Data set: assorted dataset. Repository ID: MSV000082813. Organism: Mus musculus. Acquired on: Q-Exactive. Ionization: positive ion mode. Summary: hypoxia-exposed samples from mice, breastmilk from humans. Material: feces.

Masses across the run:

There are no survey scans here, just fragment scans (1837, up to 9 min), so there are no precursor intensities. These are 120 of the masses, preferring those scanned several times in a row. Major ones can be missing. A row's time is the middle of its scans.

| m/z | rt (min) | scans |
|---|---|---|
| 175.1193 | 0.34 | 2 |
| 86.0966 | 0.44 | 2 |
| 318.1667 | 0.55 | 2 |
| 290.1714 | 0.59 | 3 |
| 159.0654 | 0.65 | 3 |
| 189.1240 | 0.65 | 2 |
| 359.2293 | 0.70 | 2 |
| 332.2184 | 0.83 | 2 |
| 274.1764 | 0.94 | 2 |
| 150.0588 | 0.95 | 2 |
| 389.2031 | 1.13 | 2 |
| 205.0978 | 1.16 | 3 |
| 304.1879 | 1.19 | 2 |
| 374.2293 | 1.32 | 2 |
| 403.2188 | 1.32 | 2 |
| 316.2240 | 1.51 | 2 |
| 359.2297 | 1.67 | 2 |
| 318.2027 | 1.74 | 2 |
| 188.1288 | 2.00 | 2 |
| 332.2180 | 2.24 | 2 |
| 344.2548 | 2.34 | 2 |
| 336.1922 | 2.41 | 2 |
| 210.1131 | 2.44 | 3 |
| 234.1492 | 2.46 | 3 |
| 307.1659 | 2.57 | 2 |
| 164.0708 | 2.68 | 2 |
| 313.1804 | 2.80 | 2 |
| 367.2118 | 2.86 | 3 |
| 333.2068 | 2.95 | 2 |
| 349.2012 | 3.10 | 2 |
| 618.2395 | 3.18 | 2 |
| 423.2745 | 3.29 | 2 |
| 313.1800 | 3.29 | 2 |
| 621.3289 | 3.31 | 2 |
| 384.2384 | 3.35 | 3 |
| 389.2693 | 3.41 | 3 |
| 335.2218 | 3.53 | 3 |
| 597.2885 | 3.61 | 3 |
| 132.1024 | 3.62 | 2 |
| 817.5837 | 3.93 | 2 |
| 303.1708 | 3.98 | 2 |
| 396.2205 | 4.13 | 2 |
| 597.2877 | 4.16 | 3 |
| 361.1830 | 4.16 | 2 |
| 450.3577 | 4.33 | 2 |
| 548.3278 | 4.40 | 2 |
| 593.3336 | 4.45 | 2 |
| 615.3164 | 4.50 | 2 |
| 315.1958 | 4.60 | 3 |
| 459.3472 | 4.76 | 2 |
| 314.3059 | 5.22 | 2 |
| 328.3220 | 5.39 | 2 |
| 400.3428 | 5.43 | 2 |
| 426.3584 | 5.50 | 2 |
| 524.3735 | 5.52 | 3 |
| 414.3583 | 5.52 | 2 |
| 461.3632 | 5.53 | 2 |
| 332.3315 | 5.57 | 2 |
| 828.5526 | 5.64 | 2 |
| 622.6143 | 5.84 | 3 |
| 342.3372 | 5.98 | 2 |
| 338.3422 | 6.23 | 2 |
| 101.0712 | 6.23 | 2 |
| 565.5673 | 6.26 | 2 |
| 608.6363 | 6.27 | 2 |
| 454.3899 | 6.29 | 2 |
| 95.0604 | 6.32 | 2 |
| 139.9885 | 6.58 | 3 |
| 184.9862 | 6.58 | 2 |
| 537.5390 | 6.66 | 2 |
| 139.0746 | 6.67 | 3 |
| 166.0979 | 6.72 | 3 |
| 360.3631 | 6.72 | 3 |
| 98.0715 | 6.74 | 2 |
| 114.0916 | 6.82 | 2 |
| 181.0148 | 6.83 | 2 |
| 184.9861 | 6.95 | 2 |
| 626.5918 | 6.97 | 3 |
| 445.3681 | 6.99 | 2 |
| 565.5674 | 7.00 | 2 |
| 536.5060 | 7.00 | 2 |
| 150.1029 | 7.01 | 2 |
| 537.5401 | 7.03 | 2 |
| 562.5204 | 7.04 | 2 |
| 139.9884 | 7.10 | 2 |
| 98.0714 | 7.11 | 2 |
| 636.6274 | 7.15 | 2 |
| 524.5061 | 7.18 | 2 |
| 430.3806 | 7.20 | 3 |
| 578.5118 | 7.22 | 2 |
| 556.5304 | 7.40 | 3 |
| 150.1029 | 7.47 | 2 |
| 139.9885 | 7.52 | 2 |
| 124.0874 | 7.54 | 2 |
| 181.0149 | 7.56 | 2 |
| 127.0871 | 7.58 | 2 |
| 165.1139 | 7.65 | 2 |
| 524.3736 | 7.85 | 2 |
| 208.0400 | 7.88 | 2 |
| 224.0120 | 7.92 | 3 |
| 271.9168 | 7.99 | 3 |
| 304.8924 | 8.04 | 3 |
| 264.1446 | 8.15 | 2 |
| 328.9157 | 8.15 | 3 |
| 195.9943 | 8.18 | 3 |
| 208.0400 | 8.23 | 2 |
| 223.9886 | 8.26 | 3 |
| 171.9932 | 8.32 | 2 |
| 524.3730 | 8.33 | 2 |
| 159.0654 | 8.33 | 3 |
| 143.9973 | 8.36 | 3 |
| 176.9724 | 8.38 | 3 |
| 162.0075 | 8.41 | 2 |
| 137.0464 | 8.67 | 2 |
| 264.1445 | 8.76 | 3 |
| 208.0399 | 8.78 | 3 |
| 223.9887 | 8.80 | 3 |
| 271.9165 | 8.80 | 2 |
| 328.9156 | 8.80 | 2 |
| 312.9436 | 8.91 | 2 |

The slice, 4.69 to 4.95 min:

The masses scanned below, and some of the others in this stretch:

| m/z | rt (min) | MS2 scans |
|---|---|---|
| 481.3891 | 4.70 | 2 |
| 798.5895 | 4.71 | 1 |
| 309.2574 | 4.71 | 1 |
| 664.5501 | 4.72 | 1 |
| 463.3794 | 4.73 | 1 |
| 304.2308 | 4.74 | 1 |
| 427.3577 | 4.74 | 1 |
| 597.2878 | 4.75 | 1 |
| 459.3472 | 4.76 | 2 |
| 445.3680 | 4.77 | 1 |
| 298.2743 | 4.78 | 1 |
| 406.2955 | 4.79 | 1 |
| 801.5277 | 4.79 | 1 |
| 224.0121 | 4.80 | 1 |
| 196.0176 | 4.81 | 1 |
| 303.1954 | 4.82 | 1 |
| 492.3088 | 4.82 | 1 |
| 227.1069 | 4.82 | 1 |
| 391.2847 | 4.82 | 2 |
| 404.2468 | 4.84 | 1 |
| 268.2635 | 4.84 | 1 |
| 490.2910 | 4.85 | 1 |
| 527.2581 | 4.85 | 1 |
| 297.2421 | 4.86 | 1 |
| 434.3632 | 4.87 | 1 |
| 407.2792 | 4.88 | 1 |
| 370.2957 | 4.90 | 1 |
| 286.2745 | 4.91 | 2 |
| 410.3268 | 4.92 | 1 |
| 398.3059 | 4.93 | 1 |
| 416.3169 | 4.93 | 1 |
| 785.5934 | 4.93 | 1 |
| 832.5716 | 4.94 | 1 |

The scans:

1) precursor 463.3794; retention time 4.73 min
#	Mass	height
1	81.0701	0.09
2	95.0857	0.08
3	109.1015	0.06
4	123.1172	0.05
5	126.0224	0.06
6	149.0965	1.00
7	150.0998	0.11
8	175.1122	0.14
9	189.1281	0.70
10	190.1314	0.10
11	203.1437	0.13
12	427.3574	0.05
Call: Likely formula C29H50O4 ([M+H]+, ion C29H51O4+). Estimated probability 0.87.

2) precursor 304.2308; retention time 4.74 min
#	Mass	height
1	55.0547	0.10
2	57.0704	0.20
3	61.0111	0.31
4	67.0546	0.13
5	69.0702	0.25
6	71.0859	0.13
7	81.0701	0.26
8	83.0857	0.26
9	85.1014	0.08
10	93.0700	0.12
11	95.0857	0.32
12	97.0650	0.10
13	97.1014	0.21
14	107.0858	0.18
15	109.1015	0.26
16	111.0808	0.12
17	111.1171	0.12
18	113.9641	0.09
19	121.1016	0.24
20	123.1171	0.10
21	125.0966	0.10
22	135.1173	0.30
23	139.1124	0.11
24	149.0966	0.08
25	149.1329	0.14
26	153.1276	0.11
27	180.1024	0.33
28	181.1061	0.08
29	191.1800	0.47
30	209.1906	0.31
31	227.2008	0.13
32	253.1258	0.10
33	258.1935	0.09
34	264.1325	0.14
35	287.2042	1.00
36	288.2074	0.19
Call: Composition C16H34NO2S+; not identified further. Estimated probability 0.92.

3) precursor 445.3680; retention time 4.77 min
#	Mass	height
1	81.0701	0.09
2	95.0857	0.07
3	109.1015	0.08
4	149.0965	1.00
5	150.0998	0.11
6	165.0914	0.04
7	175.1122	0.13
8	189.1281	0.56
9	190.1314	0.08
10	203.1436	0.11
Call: Composition C29H49O3+; not identified further. Estimated probability 1.00. Class: Prenol lipids.

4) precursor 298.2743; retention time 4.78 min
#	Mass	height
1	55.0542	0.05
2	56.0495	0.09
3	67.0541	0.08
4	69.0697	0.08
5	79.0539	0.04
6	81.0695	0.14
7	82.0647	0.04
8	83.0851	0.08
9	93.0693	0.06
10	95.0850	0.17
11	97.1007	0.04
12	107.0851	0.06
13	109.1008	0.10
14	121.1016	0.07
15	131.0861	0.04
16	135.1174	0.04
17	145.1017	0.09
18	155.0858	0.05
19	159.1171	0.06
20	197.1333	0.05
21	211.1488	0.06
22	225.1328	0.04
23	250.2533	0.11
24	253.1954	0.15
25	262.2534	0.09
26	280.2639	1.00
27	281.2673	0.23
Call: Mass differences fit H2O to 280.2639. Likely formula C18H35NO2 ([M+H]+, ion C18H36NO2+). This scan alone may not settle the call. Estimated probability 0.76.
Possible structures for C18H35NO2 [M+H]+ (probability): 2-amino-1-hydroxyoctadec-11-en-3-one, CCCCCCC=CCCCCCCCC(=O)C(N)CO 28% | CC(=O)C(C)CCCCCCCCC1CCC(O)C(C)N1 3% | not listed 69%

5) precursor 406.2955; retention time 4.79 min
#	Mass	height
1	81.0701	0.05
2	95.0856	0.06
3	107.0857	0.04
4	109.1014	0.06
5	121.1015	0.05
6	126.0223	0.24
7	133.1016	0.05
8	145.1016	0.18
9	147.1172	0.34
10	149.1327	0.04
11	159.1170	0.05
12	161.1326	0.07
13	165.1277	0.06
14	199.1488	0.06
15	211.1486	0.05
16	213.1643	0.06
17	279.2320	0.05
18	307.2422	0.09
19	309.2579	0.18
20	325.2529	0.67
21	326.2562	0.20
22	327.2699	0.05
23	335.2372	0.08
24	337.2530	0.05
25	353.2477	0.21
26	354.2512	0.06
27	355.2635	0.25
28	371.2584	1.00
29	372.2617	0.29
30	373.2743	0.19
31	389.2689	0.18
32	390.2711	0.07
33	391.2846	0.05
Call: Composition C24H40NO4+; not identified further. Estimated probability 1.00.

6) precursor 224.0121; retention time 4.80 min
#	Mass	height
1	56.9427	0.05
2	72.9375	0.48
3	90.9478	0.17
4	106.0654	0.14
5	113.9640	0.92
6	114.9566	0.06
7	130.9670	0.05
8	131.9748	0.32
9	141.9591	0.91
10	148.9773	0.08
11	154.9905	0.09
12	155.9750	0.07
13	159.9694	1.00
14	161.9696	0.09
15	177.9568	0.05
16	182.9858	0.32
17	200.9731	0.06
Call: Reads as inorganic or metal-containing ion. Estimated probability 0.80.

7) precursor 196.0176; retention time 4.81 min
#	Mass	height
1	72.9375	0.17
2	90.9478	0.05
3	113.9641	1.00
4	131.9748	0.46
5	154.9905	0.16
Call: Reads as inorganic or metal-containing ion. Estimated probability 0.80.

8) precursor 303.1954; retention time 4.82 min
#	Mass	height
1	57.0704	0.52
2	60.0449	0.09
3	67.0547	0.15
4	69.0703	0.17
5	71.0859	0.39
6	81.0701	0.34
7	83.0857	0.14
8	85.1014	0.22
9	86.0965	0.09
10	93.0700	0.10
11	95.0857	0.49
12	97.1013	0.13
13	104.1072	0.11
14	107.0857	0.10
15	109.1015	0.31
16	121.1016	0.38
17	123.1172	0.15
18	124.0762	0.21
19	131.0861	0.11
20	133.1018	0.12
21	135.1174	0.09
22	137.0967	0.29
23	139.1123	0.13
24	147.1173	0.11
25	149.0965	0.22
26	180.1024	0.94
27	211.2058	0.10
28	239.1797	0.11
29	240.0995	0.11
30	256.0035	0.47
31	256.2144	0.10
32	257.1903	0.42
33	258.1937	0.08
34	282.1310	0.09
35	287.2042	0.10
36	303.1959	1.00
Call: Mass differences fit CH2O2 to 257.1903, CH2O2 + H2O to 239.1797. Ion formula probably C19H27O3+. Estimated probability 0.84.
Possible structures for C19H26O3 [M+H]+ (probability): Allethrin, C=CCC1=C(C)C(OC(=O)C2C(C=C(C)C)C2(C)C)CC1=O 11% | not listed 89%

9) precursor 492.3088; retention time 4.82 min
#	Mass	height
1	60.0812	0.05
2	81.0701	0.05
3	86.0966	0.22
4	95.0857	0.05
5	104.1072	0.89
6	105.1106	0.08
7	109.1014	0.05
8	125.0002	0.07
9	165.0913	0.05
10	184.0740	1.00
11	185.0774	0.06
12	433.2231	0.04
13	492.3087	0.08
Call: Tentatively the lipid LPC 16:2 (C24H46NO7P, [M+H]+). Estimated probability 0.64.

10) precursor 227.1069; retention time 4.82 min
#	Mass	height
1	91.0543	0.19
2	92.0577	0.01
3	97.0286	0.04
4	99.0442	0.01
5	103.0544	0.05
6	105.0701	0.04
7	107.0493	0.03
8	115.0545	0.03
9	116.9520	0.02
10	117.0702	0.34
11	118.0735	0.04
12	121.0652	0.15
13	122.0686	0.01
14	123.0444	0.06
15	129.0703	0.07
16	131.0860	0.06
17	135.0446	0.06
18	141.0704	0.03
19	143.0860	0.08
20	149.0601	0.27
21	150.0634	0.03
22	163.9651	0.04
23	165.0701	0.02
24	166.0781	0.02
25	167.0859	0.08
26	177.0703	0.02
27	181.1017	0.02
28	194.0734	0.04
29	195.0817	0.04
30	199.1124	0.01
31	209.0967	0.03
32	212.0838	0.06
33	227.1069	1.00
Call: Mass differences fit CH4O to 195.0817, C2H4O2 to 167.0859, C6H6 to 149.0601. [M+H]+ of C15H14O2; best candidate, uncertain: Pinosylvin methyl ether, COc1cc(O)cc(C=Cc2ccccc2)c1. Estimated probability 0.65.
Possible structures for C15H14O2 [M+H]+ (probability): Pinosylvin methyl ether, COc1cc(O)cc(C=Cc2ccccc2)c1 65% | C=C1C(OC)=CC(=O)C1C=Cc1ccccc1 4% | 5-methoxy-2-[(E)-2-phenylethenyl]phenol, COc1ccc(C=Cc2ccccc2)c(O)c1 3% | not listed 28%

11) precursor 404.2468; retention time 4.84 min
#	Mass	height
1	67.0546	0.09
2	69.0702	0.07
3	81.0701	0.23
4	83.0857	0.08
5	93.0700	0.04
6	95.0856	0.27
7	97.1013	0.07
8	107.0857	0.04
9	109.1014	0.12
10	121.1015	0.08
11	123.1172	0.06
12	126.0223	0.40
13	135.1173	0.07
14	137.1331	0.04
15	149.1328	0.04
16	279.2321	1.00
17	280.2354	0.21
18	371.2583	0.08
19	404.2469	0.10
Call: Tentatively the lipid FA 18:2;O amide of taurine (C20H37NO5S, [M+H]+). Estimated probability 0.68.

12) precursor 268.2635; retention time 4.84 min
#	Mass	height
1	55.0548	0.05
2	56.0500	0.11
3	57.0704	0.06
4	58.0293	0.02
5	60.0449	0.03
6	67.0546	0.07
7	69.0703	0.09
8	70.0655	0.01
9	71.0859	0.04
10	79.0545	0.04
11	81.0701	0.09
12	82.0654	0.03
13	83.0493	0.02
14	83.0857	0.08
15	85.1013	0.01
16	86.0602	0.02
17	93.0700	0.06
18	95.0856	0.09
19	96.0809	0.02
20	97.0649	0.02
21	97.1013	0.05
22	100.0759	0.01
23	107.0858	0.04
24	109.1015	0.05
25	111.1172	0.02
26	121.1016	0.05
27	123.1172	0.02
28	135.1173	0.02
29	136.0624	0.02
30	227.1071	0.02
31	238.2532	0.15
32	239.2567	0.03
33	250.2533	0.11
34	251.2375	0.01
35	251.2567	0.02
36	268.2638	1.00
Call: Composition C17H34NO+; not identified further. Estimated probability 1.00.

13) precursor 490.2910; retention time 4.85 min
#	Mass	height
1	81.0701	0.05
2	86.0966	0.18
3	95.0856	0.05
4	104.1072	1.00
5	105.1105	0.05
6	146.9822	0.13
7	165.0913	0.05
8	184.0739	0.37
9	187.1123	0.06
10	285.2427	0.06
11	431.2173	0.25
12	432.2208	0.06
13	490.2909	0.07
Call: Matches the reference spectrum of LPC 14:0: C22H46NO7P, ion [M+Na]+.

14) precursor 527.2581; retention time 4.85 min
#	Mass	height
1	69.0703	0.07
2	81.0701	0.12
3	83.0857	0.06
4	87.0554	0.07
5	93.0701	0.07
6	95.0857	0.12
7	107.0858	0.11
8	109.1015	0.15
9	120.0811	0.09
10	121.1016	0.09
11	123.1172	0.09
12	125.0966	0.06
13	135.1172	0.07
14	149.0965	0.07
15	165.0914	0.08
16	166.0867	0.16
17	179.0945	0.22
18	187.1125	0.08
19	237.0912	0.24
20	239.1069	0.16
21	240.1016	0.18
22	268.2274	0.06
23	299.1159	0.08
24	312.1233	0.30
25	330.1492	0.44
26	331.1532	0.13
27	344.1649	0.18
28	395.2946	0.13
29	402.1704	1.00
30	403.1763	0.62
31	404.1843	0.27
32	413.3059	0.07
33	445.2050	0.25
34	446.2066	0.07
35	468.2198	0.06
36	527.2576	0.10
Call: Low-mass fragments fit 123.1172 C9H15+, 109.1015 C8H13+, 107.0858 C8H11+, 95.0857 C7H11+, 81.0701 C6H9+. No formula scored well. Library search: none.

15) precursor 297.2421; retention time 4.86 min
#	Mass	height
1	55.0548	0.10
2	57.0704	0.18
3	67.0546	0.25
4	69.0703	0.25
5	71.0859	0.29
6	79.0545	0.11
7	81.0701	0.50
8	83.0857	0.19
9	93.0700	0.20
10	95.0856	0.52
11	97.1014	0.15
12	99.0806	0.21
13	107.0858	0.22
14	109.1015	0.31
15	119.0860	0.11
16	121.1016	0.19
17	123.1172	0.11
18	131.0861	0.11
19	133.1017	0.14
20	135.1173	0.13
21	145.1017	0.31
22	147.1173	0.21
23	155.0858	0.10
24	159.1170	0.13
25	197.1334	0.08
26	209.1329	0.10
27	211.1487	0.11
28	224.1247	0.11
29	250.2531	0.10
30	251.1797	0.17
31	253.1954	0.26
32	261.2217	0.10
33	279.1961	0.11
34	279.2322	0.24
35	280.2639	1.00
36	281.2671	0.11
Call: Mass differences fit H2O to 279.2322. Composition C18H33O3+; not identified further. Estimated probability 1.00.

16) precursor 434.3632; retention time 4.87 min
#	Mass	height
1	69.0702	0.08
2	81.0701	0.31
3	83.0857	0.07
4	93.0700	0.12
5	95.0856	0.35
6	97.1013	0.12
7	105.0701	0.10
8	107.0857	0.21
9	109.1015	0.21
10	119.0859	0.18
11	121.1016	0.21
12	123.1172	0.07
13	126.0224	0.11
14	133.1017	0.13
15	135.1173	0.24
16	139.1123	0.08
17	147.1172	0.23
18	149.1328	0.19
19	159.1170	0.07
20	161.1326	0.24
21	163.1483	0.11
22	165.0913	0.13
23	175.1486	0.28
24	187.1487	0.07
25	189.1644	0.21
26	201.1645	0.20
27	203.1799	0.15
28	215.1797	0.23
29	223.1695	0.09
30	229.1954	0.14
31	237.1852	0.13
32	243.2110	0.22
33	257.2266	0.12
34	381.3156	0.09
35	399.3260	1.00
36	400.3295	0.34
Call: Composition C27H48NO3+; not identified further. Estimated probability 1.00. Class: Steroids and steroid derivatives.

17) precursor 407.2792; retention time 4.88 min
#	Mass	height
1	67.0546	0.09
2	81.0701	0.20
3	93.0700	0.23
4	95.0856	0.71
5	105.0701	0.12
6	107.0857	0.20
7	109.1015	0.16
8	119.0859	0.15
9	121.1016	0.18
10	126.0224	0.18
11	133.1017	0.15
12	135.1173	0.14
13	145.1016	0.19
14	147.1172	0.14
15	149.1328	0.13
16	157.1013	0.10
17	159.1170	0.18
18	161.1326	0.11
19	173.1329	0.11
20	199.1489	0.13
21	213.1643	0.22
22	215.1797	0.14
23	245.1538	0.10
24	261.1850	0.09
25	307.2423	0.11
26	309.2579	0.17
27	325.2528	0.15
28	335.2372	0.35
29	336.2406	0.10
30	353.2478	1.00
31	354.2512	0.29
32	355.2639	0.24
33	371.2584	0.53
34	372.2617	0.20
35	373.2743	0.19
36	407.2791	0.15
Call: Likely formula C24H38O5 ([M+H]+, ion C24H39O5+). Estimated probability 0.96. Class: Steroids and steroid derivatives.

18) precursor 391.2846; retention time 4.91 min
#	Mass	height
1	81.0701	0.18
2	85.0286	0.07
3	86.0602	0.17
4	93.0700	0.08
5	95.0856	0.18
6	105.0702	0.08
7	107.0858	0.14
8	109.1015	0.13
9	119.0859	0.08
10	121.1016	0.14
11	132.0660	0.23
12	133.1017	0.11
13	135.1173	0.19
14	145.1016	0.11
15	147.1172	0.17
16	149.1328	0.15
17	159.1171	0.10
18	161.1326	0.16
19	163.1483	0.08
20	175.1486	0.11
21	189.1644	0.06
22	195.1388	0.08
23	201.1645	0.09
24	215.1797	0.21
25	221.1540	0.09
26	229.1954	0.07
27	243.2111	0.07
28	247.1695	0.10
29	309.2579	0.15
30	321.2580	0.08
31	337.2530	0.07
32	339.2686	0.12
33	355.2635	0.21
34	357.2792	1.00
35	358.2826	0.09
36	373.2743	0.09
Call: Mass differences fit 2 H2O to 355.2635. Composition C24H39O4+; not identified further. Estimated probability 1.00. Class: Steroids and steroid derivatives. May be an in-source fragment.

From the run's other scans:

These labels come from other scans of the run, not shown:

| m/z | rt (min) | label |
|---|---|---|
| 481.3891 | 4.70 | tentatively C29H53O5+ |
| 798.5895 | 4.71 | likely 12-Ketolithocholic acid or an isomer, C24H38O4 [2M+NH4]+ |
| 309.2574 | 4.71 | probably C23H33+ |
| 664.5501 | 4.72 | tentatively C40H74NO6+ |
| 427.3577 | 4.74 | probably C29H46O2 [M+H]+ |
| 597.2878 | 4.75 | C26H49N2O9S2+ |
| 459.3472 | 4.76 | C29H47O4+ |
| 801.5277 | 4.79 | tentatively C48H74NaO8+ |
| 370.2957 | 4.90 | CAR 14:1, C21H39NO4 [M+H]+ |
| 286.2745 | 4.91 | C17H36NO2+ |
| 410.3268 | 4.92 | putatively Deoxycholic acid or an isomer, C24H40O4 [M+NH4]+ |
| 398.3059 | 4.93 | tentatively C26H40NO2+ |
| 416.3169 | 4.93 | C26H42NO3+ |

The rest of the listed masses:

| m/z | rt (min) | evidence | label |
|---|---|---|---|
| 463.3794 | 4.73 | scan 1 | probably C29H50O4 [M+H]+ |
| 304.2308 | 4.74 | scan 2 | C16H34NO2S+ |
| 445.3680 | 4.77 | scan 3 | C29H49O3+ |
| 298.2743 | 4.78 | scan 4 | probably C18H35NO2 [M+H]+ |
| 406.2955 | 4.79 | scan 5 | C24H40NO4+ |
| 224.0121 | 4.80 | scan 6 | probably an inorganic or metal-containing ion |
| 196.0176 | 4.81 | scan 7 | probably an inorganic or metal-containing ion |
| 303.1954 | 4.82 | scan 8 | tentatively C19H27O3+ |
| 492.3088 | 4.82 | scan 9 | tentatively LPC 16:2, C24H46NO7P [M+H]+ |
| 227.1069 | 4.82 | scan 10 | tentatively Pinosylvin methyl ether, C15H14O2 [M+H]+ |
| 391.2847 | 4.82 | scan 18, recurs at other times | C24H39O4+ (perhaps background, or a peak's tail) |
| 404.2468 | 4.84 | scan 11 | tentatively FA 18:2;O amide of taurine, C20H37NO5S [M+H]+ |
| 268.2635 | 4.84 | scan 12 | C17H34NO+ |
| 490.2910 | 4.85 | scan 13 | putatively LPC 14:0, C22H46NO7P [M+Na]+ |
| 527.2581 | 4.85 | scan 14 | unassigned |
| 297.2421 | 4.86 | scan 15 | C18H33O3+ |
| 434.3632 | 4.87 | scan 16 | C27H48NO3+ |
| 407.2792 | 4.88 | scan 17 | probably C24H38O5 [M+H]+ |
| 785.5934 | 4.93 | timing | probably [2M+H]+ of the molecule that gives 410.3268 (putatively Deoxycholic acid or an isomer) |
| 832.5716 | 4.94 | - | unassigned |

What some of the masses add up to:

- At 4.92 min, 2 masses probably come from one molecule, putatively Deoxycholic acid or an isomer (C24H40O4): 410.3268 [M+NH4]+ and 785.5934 [2M+H]+.